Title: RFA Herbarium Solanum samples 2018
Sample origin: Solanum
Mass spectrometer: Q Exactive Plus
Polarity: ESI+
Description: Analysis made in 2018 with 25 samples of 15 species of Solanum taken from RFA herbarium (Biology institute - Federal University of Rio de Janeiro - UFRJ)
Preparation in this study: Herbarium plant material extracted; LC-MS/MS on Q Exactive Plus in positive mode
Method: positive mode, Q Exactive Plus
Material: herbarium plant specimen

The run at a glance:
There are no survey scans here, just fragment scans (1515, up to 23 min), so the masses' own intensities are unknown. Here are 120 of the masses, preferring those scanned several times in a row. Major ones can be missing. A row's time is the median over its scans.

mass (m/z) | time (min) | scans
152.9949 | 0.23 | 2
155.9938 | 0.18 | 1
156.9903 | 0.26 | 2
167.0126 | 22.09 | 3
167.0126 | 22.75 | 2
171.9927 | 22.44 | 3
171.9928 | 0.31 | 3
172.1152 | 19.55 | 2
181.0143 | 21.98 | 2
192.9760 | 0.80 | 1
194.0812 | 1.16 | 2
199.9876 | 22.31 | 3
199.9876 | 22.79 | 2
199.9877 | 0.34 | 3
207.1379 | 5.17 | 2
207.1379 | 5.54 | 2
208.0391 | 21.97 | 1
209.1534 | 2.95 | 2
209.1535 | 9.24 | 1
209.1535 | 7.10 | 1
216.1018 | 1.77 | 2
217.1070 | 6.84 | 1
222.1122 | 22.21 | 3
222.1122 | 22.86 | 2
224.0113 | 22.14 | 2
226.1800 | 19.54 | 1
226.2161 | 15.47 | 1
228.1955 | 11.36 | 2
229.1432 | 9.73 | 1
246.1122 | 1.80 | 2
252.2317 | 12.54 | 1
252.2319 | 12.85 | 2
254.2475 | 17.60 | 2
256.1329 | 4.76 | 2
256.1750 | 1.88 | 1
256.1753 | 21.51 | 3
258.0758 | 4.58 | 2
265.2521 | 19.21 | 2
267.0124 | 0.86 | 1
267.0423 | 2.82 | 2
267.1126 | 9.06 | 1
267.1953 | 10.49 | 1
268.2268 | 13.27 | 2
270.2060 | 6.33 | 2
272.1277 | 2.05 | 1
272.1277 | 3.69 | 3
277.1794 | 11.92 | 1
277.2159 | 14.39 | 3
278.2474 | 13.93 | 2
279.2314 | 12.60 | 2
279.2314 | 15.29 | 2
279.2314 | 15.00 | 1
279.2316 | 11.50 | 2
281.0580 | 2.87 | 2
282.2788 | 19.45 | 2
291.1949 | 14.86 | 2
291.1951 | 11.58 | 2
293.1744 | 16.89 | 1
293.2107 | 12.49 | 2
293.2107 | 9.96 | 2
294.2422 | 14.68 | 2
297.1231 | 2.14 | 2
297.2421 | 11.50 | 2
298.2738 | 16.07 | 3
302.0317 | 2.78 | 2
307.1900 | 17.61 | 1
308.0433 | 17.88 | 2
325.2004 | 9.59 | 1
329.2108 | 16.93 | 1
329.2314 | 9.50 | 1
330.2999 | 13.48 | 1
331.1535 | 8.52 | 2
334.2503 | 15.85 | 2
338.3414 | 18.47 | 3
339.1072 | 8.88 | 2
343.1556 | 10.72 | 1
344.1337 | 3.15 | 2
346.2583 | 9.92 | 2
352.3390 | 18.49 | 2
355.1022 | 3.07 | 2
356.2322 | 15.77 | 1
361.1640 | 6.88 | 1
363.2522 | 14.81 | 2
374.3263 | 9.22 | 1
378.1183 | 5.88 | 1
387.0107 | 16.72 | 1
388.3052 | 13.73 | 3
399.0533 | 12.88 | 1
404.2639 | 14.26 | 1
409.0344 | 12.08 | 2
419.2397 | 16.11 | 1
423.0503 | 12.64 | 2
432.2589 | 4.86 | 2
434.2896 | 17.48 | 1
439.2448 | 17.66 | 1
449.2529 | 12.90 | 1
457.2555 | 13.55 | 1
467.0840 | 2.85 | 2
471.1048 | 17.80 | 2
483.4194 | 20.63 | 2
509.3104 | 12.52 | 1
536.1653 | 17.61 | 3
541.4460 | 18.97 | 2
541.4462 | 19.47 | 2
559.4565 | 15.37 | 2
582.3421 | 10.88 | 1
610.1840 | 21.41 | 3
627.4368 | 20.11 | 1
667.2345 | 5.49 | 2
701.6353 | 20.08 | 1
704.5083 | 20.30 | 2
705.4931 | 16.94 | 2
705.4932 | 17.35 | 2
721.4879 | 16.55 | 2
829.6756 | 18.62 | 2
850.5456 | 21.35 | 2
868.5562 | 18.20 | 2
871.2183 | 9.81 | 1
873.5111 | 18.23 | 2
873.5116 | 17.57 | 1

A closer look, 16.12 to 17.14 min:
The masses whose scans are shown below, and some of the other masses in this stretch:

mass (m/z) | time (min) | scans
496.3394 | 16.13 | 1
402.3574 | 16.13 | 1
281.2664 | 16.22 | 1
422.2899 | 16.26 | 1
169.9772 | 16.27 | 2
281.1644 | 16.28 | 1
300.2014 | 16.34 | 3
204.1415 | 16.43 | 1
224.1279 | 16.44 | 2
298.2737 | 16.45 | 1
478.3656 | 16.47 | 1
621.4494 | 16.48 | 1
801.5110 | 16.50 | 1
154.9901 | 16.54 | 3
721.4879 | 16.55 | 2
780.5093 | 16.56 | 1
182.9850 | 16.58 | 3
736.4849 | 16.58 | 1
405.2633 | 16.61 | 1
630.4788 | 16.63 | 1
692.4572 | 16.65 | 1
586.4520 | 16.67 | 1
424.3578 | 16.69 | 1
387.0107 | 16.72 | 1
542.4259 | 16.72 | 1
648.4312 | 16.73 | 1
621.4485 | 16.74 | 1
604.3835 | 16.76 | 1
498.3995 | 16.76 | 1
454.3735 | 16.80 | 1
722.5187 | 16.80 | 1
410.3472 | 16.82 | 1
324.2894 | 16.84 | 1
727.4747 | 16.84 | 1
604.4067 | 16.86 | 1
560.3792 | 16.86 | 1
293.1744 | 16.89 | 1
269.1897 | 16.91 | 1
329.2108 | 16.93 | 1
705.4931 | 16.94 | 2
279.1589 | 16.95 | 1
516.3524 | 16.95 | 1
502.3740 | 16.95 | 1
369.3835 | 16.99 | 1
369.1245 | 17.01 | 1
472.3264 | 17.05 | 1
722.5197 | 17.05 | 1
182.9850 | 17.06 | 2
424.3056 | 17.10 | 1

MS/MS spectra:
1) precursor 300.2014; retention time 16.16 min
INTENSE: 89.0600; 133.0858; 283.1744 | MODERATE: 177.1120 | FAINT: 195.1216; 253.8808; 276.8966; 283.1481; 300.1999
Hexaethylene glycol, OCCOCCOCCOCCOCCOCCO; C12H26O7, [M+NH4]+. No standard was run. Class: Organooxygen compounds.
Annotated peaks:
  89.0600 = C4H9O2+ (*CCOCCO)
  133.0858 = C6H13O3+ (*CCOCCOCCO)
  283.1744 = C12H27O7+ (NH3 lost)
  300.1999 = C12H30NO7+ precursor
Candidates for C12H26O7 [M+NH4]+, with the chance of each:
  Hexaethylene glycol, OCCOCCOCCOCCOCCOCCO: 93%
  something else: 7%

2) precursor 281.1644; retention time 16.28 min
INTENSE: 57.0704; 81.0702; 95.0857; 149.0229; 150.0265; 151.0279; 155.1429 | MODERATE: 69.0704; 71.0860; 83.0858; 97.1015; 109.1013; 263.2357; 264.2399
Low-mass fragments fit 155.1429 C10H19O+, 109.1013 C8H13+, 97.1015 C7H13+, 95.0857 C7H11+, 83.0858 C6H11+, 81.0702 C6H9+.

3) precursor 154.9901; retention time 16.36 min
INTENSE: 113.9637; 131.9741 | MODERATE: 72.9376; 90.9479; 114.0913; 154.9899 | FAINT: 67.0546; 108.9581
Likely inorganic or metal-containing ion.

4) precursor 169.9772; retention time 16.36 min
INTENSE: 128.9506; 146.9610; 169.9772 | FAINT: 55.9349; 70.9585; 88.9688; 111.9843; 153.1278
Likely inorganic or metal-containing ion.

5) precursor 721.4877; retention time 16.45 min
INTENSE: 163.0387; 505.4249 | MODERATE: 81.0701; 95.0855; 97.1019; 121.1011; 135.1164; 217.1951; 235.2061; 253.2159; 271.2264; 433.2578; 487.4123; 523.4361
C41H69O10+; most likely C41H68O10 as [M+H]+. No structure assigned.
Annotated peaks:
  81.0701 = C6H9+
  95.0855 = C7H11+
  97.1019 = C7H13+
  121.1011 = C9H13+
  135.1164 = C10H15+
  163.0387 = C9H7O3+
  217.1951 = C16H25+
  235.2061 = C16H27O+
  253.2159 = C16H29O2+
  271.2264 = C16H31O3+
  433.2578 = C25H37O6+
  505.4249 = C32H57O4+
  523.4361 = C32H59O5+

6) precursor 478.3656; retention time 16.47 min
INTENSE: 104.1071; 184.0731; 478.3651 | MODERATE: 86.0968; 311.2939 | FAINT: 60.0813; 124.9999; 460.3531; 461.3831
C25H53NO5P+; most likely C25H52NO5P as [M+H]+. No structure assigned. Class: Glycerophospholipids.
Annotated peaks:
  86.0968 = C5H12N+
  104.1071 = C5H14NO+
  124.9999 = C2H6O4P+
  184.0731 = C5H15NO4P+
  311.2939 = C20H39O2+
  478.3651 = C25H53NO5P+ precursor

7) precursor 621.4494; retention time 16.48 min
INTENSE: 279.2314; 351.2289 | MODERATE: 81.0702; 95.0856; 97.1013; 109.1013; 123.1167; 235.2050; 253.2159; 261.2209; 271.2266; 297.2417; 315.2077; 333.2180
Low-mass fragments fit 123.1167 C9H15+, 109.1013 C8H13+, 97.1013 C7H13+, 95.0856 C7H11+, 81.0702 C6H9+. Candidate ion formulas, none certain: C33H66O8P+, score 0.13.

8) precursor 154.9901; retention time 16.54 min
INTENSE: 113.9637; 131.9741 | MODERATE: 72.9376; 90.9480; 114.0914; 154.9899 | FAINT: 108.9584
Likely inorganic or metal-containing ion.

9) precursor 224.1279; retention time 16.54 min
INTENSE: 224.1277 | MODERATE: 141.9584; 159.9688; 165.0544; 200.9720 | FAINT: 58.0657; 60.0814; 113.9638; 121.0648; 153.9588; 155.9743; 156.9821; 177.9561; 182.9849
Best ion formula, uncertain: C12H18NO3+.

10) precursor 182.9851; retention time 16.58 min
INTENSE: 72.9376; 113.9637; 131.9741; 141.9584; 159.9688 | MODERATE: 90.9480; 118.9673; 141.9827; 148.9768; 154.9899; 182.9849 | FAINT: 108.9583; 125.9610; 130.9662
Likely inorganic or metal-containing ion.

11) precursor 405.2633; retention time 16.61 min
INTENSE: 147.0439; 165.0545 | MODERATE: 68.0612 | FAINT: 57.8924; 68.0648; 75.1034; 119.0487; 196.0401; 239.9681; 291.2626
Ion formula C24H37O5+; adduct and structure open.
Annotated peaks:
  119.0487 = C8H7O+
  147.0439 = C9H7O2+
  165.0545 = C9H9O3+

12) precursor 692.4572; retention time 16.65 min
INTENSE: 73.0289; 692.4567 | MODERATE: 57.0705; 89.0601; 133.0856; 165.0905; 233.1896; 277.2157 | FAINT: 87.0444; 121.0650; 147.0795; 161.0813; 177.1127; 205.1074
C35H66NO12+; most likely C35H62O12 as [M+NH4]+. No structure assigned. Class: Benzene and substituted derivatives.
Annotated peaks:
  57.0705 = C4H9+
  73.0289 = C3H5O2+
  87.0444 = C4H7O2+
  89.0601 = C4H9O2+
  121.0650 = C8H9O+
  133.0856 = C6H13O3+
  147.0795 = C10H11O+
  161.0813 = C7H13O4+
  165.0905 = C10H13O2+
  177.1127 = C8H17O4+
  205.1074 = C9H17O5+
  233.1896 = C16H25O+
  277.2157 = C18H29O2+
  692.4567 = C35H66NO12+ precursor
Candidates for C35H62O12 [M+NH4]+, with the chance of each:
  CC(C)(C)CC(C)(C)c1ccc(OCCOCCOCCOCCOCCOCCOCCOCCOCCOCCOC=O)cc1 (in silico): 15%
  something else: 85%

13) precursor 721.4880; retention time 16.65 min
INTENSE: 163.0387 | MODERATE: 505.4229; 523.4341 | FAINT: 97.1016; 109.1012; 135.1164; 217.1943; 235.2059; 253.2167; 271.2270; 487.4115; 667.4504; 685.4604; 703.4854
C41H69O10+; most likely C41H68O10 as [M+H]+. No structure assigned.
Annotated peaks:
  163.0387 = C9H7O3+
  217.1943 = C16H25+
  235.2059 = C16H27O+
  253.2167 = C16H29O2+
  523.4341 = C32H59O5+

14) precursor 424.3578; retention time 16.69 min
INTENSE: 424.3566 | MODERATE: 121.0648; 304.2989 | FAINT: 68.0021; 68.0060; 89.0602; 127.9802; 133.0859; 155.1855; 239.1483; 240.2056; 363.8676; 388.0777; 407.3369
Low-mass fragments fit 133.0859 C6H13O3+, 121.0648 C8H9O+. Commonly read as 133.0859 (polyethylene glycol unit), though other structures fit.

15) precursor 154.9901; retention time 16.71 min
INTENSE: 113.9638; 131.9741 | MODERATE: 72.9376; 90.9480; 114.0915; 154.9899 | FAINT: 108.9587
Likely inorganic or metal-containing ion.

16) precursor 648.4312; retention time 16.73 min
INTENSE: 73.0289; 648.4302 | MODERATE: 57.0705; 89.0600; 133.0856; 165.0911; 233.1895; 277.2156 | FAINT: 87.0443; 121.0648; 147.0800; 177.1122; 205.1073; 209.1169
C33H62NO11+; most likely C33H58O11 as [M+NH4]+. No structure assigned. Class: Benzene and substituted derivatives.
Annotated peaks:
  57.0705 = C4H9+
  73.0289 = C3H5O2+
  87.0443 = C4H7O2+
  89.0600 = C4H9O2+
  121.0648 = C8H9O+
  133.0856 = C6H13O3+
  147.0800 = C10H11O+
  165.0911 = C10H13O2+
  177.1122 = C8H17O4+
  205.1073 = C9H17O5+
  209.1169 = C12H17O3+
  233.1895 = C16H25O+
  277.2156 = C18H29O2+
  648.4302 = C33H62NO11+ precursor
Candidates for C33H58O11 [M+NH4]+, with the chance of each:
  CC(C)(C)CC(C)(C)c1ccc(OCCOCCOCCOCCOCCOCCOCCOCCOCCOC=O)cc1 (in silico): 16%
  something else: 84%

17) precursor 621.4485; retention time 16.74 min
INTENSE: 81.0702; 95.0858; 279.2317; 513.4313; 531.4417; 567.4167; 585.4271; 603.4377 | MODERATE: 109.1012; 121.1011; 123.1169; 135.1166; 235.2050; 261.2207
Mass differences fit H2O to 603.4377, 2 H2O to 585.4271, 3 H2O to 567.4167. Low-mass fragments fit 135.1166 C10H15+, 123.1169 C9H15+, 121.1011 C9H13+, 109.1012 C8H13+, 95.0858 C7H11+, 81.0702 C6H9+. Candidate ion formulas, none certain: C38H62NaO5+, score 0.46.

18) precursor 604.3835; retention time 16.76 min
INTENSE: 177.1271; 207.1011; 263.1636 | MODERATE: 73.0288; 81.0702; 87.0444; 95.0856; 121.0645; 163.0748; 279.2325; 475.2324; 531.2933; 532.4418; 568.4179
Likely Cc1cc(CCC(=O)OCCOCCOCCOC(=O)CCc2cc(C)c(O)c(C(C)(C)C)c2)cc(C(C)(C)C)c1O (C34H50O8, [M+NH4]+). Class: Benzene and substituted derivatives.
Annotated peaks:
  73.0288 = C3H5O2+
  81.0702 = C6H9+
  87.0444 = C4H7O2+
  95.0856 = C7H11+
  121.0645 = C8H9O+
  163.0748 = C10H11O2+
  177.1271 = C12H17O+ (*Cc1cc(C)c(O)c(C(C)(C)C)c1)
  207.1011 = C12H15O3+
  263.1636 = C16H23O3+ (*CCOC(=O)CCc1cc(C)c(O)c(C(C)(C)C)c1)
  279.2325 = C18H31O2+
  475.2324 = C26H35O8+
Candidates for C34H50O8 [M+NH4]+, with the chance of each:
  Cc1cc(CCC(=O)OCCOCCOCCOC(=O)CCc2cc(C)c(O)c(C(C)(C)C)c2)cc(C(C)(C)C)c1O: 76%
  Cc1cc(O)c(C(C)(C)C)cc1CCC(=O)OCCOCCOCCOC(=O)CCc1cc(C(C)(C)C)c(O)cc1C: 5%
  something else: 19%

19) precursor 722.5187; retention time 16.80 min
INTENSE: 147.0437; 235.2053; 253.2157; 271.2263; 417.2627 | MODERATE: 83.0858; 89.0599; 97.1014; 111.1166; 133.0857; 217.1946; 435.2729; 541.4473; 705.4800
Low-mass fragments fit 133.0857 C6H13O3+, 111.1166 C8H15+, 97.1014 C7H13+, 89.0599 C4H9O2+, 83.0858 C6H11+. Commonly read as 89.0599 (polyethylene glycol unit), though other structures fit.

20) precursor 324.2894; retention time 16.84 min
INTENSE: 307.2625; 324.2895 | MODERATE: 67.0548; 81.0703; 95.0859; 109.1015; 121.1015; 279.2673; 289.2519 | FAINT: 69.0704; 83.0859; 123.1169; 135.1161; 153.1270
C20H38NO2+; most likely C20H34O2 as [M+NH4]+. No structure assigned.
Annotated peaks:
  67.0548 = C5H7+
  69.0704 = C5H9+
  81.0703 = C6H9+
  83.0859 = C6H11+
  95.0859 = C7H11+
  109.1015 = C8H13+
  121.1015 = C9H13+
  123.1169 = C9H15+
  135.1161 = C10H15+
  153.1270 = C10H17O+
  279.2673 = C19H35O+ (CH3NO lost)
  289.2519 = C20H33O+ (H2O + NH3 lost)
  307.2625 = C20H35O2+ (NH3 lost)
  324.2895 = C20H38NO2+ precursor

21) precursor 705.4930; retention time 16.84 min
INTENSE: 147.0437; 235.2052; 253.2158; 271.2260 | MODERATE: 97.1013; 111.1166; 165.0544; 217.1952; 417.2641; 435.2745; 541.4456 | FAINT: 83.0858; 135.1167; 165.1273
C41H69O9+; most likely C41H68O9 as [M+H]+. No structure assigned. This scan alone may not settle the call.
Annotated peaks:
  83.0858 = C6H11+
  97.1013 = C7H13+
  111.1166 = C8H15+
  135.1167 = C10H15+
  147.0437 = C9H7O2+
  165.0544 = C9H9O3+
  165.1273 = C11H17O+
  217.1952 = C16H25+
  235.2052 = C16H27O+
  253.2158 = C16H29O2+
  271.2260 = C16H31O3+
  417.2641 = C25H37O5+
  435.2745 = C25H39O6+
  541.4456 = C32H61O6+

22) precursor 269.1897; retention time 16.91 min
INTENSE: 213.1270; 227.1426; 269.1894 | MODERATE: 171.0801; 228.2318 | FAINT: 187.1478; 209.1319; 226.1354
Ion formula C19H25O+; adduct and structure open.
Annotated peaks:
  171.0801 = C12H11O+ (C7H14 lost)
  213.1270 = C15H17O+ (C4H8 lost)
  227.1426 = C16H19O+ (C3H6 lost)
  269.1894 = C19H25O+ precursor

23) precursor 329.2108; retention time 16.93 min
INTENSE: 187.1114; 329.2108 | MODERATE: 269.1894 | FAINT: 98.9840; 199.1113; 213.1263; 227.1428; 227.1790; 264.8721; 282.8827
Ion formula C21H29O3+; adduct and structure open. Class: Prenol lipids.
Annotated peaks:
  187.1114 = C13H15O+
  227.1428 = C16H19O+
  269.1894 = C19H25O+ (C2H4O2 lost)
  329.2108 = C21H29O3+ precursor

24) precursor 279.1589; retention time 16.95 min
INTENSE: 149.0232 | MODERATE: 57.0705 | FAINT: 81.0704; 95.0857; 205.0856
Tentatively Dibutyl phthalate, CCCCOC(=O)c1ccccc1C(=O)OCCCC or a related isomer (C16H22O4, [M+H]+). Class: Benzene and substituted derivatives.
Annotated peaks:
  57.0705 = C4H9+
  149.0232 = C8H5O3+
  205.0856 = C12H13O3+ (C4H10O lost)

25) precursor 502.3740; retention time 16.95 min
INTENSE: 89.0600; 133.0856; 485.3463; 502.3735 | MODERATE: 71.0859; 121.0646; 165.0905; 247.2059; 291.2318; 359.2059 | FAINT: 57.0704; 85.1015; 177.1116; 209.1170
C27H52NO7+; most likely C27H48O7 as [M+NH4]+. No structure assigned. Class: Benzene and substituted derivatives.
Annotated peaks:
  57.0704 = C4H9+
  71.0859 = C5H11+
  85.1015 = C6H13+
  121.0646 = C8H9O+
  165.0905 = C10H13O2+
  209.1170 = C12H17O3+
  247.2059 = C17H27O+
  359.2059 = C18H31O7+
  485.3463 = C27H49O7+ (NH3 lost)
  502.3735 = C27H52NO7+ precursor
Candidates for C27H48O7 [M+NH4]+, with the chance of each:
  CCCCCCC(C)(C)c1ccc(OCCOCCOCCOCCOCCOCCO)cc1: 21%
  CCCCCCCCCc1ccc(OCCOCCOCCOCCOCCOCCO)cc1: 14%
  something else: 65%

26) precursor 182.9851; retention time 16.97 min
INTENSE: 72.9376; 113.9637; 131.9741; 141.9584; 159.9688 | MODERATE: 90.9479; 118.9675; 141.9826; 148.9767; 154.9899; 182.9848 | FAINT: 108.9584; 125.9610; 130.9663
Likely inorganic or metal-containing ion.

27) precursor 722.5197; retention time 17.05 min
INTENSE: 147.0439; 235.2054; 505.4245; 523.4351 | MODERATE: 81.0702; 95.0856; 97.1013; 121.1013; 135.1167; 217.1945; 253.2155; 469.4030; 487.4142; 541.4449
C41H72NO9+; most likely C41H68O9 as [M+NH4]+. No structure assigned.
Annotated peaks:
  81.0702 = C6H9+
  95.0856 = C7H11+
  97.1013 = C7H13+
  121.1013 = C9H13+
  135.1167 = C10H15+
  147.0439 = C9H7O2+
  217.1945 = C16H25+
  235.2054 = C16H27O+
  253.2155 = C16H29O2+
  469.4030 = C32H53O2+
  487.4142 = C32H55O3+
  505.4245 = C32H57O4+
  523.4351 = C32H59O5+
  541.4449 = C32H61O6+

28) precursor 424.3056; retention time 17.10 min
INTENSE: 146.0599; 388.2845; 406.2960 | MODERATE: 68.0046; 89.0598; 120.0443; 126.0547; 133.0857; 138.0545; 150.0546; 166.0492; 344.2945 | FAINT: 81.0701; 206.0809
C24H42NO5+; most likely C24H41NO5 as [M+H]+. No structure assigned.
Annotated peaks:
  81.0701 = C6H9+
  120.0443 = C7H6NO+
  126.0547 = C6H8NO2+
  138.0545 = C7H8NO2+
  146.0599 = C9H8NO+
  150.0546 = C8H8NO2+
  166.0492 = C8H8NO3+
  206.0809 = C11H12NO3+
  344.2945 = C23H38NO+ (CH4O4 lost)
  388.2845 = C24H38NO3+ (2 H2O lost)
  406.2960 = C24H40NO4+ (H2O lost)

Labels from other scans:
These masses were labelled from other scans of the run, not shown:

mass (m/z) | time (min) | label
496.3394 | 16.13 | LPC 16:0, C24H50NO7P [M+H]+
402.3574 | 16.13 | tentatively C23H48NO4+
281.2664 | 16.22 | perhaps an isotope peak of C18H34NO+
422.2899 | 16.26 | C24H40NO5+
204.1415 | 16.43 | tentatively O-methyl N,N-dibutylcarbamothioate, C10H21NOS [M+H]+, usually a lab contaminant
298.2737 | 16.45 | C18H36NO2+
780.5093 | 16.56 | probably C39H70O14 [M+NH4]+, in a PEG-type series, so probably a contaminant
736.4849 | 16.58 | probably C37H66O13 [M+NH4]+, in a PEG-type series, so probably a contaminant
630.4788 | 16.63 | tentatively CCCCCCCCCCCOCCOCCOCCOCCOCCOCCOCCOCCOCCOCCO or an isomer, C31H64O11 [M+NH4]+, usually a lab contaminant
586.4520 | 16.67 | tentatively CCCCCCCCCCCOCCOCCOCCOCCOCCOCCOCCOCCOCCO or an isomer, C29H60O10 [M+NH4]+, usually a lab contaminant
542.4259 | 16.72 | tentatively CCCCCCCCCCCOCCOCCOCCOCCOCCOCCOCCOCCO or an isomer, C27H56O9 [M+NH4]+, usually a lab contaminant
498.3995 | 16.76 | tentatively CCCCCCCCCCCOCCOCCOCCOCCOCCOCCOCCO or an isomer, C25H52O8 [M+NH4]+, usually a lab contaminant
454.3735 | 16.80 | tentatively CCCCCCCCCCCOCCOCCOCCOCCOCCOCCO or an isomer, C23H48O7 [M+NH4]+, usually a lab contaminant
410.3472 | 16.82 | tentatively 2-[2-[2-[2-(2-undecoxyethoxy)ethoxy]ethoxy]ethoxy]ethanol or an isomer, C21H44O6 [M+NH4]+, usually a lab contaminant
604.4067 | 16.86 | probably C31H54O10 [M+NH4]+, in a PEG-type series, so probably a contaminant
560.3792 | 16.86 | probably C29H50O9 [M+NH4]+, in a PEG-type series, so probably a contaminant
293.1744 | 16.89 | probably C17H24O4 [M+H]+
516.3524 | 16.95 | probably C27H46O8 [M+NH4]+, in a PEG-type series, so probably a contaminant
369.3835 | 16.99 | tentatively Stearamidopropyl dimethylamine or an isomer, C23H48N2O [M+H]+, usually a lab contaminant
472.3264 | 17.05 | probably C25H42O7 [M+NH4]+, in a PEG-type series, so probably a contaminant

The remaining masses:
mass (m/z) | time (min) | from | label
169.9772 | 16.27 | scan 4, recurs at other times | probably an inorganic or metal-containing ion (perhaps background, or a peak's tail)
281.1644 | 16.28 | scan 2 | not assigned
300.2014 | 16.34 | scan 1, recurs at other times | Hexaethylene glycol, C12H26O7 [M+NH4]+, usually a lab contaminant (perhaps background, or a peak's tail)
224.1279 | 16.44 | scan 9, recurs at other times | tentatively C12H18NO3+ (perhaps background, or a peak's tail)
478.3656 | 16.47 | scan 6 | probably C25H52NO5P [M+H]+
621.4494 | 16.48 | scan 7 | not assigned
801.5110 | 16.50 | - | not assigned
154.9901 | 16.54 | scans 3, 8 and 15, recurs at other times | probably an inorganic or metal-containing ion (perhaps background, or a peak's tail)
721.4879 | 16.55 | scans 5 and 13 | probably C41H68O10 [M+H]+
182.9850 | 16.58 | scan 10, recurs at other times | probably an inorganic or metal-containing ion (perhaps background, or a peak's tail)
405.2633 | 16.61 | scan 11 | C24H37O5+
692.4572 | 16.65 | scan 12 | probably C35H62O12 [M+NH4]+, in a PEG-type series, so probably a contaminant
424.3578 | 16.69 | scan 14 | not assigned
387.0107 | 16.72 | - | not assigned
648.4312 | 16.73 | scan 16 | probably C33H58O11 [M+NH4]+, in a PEG-type series, so probably a contaminant
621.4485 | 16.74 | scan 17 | not assigned
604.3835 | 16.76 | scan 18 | likely Cc1cc(CCC(=O)OCCOCCOCCOC(=O)CCc2cc(C)c(O)c(C(C)(C)C)c2)cc(C(C)(C)C)c1O, C34H50O8 [M+NH4]+, usually a lab contaminant
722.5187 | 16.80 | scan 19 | not assigned
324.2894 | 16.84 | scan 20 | probably C20H34O2 [M+NH4]+
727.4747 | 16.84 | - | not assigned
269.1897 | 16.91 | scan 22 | C19H25O+
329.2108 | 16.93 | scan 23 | C21H29O3+
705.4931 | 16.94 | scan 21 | probably C41H68O9 [M+H]+
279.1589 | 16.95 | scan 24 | tentatively Dibutyl phthalate or an isomer, C16H22O4 [M+H]+, usually a lab contaminant
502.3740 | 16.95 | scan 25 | probably C27H48O7 [M+NH4]+
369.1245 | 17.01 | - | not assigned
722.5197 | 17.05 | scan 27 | probably C41H68O9 [M+NH4]+
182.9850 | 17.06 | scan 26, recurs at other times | probably an inorganic or metal-containing ion (perhaps background, or a peak's tail)
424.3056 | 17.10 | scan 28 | probably C24H41NO5 [M+H]+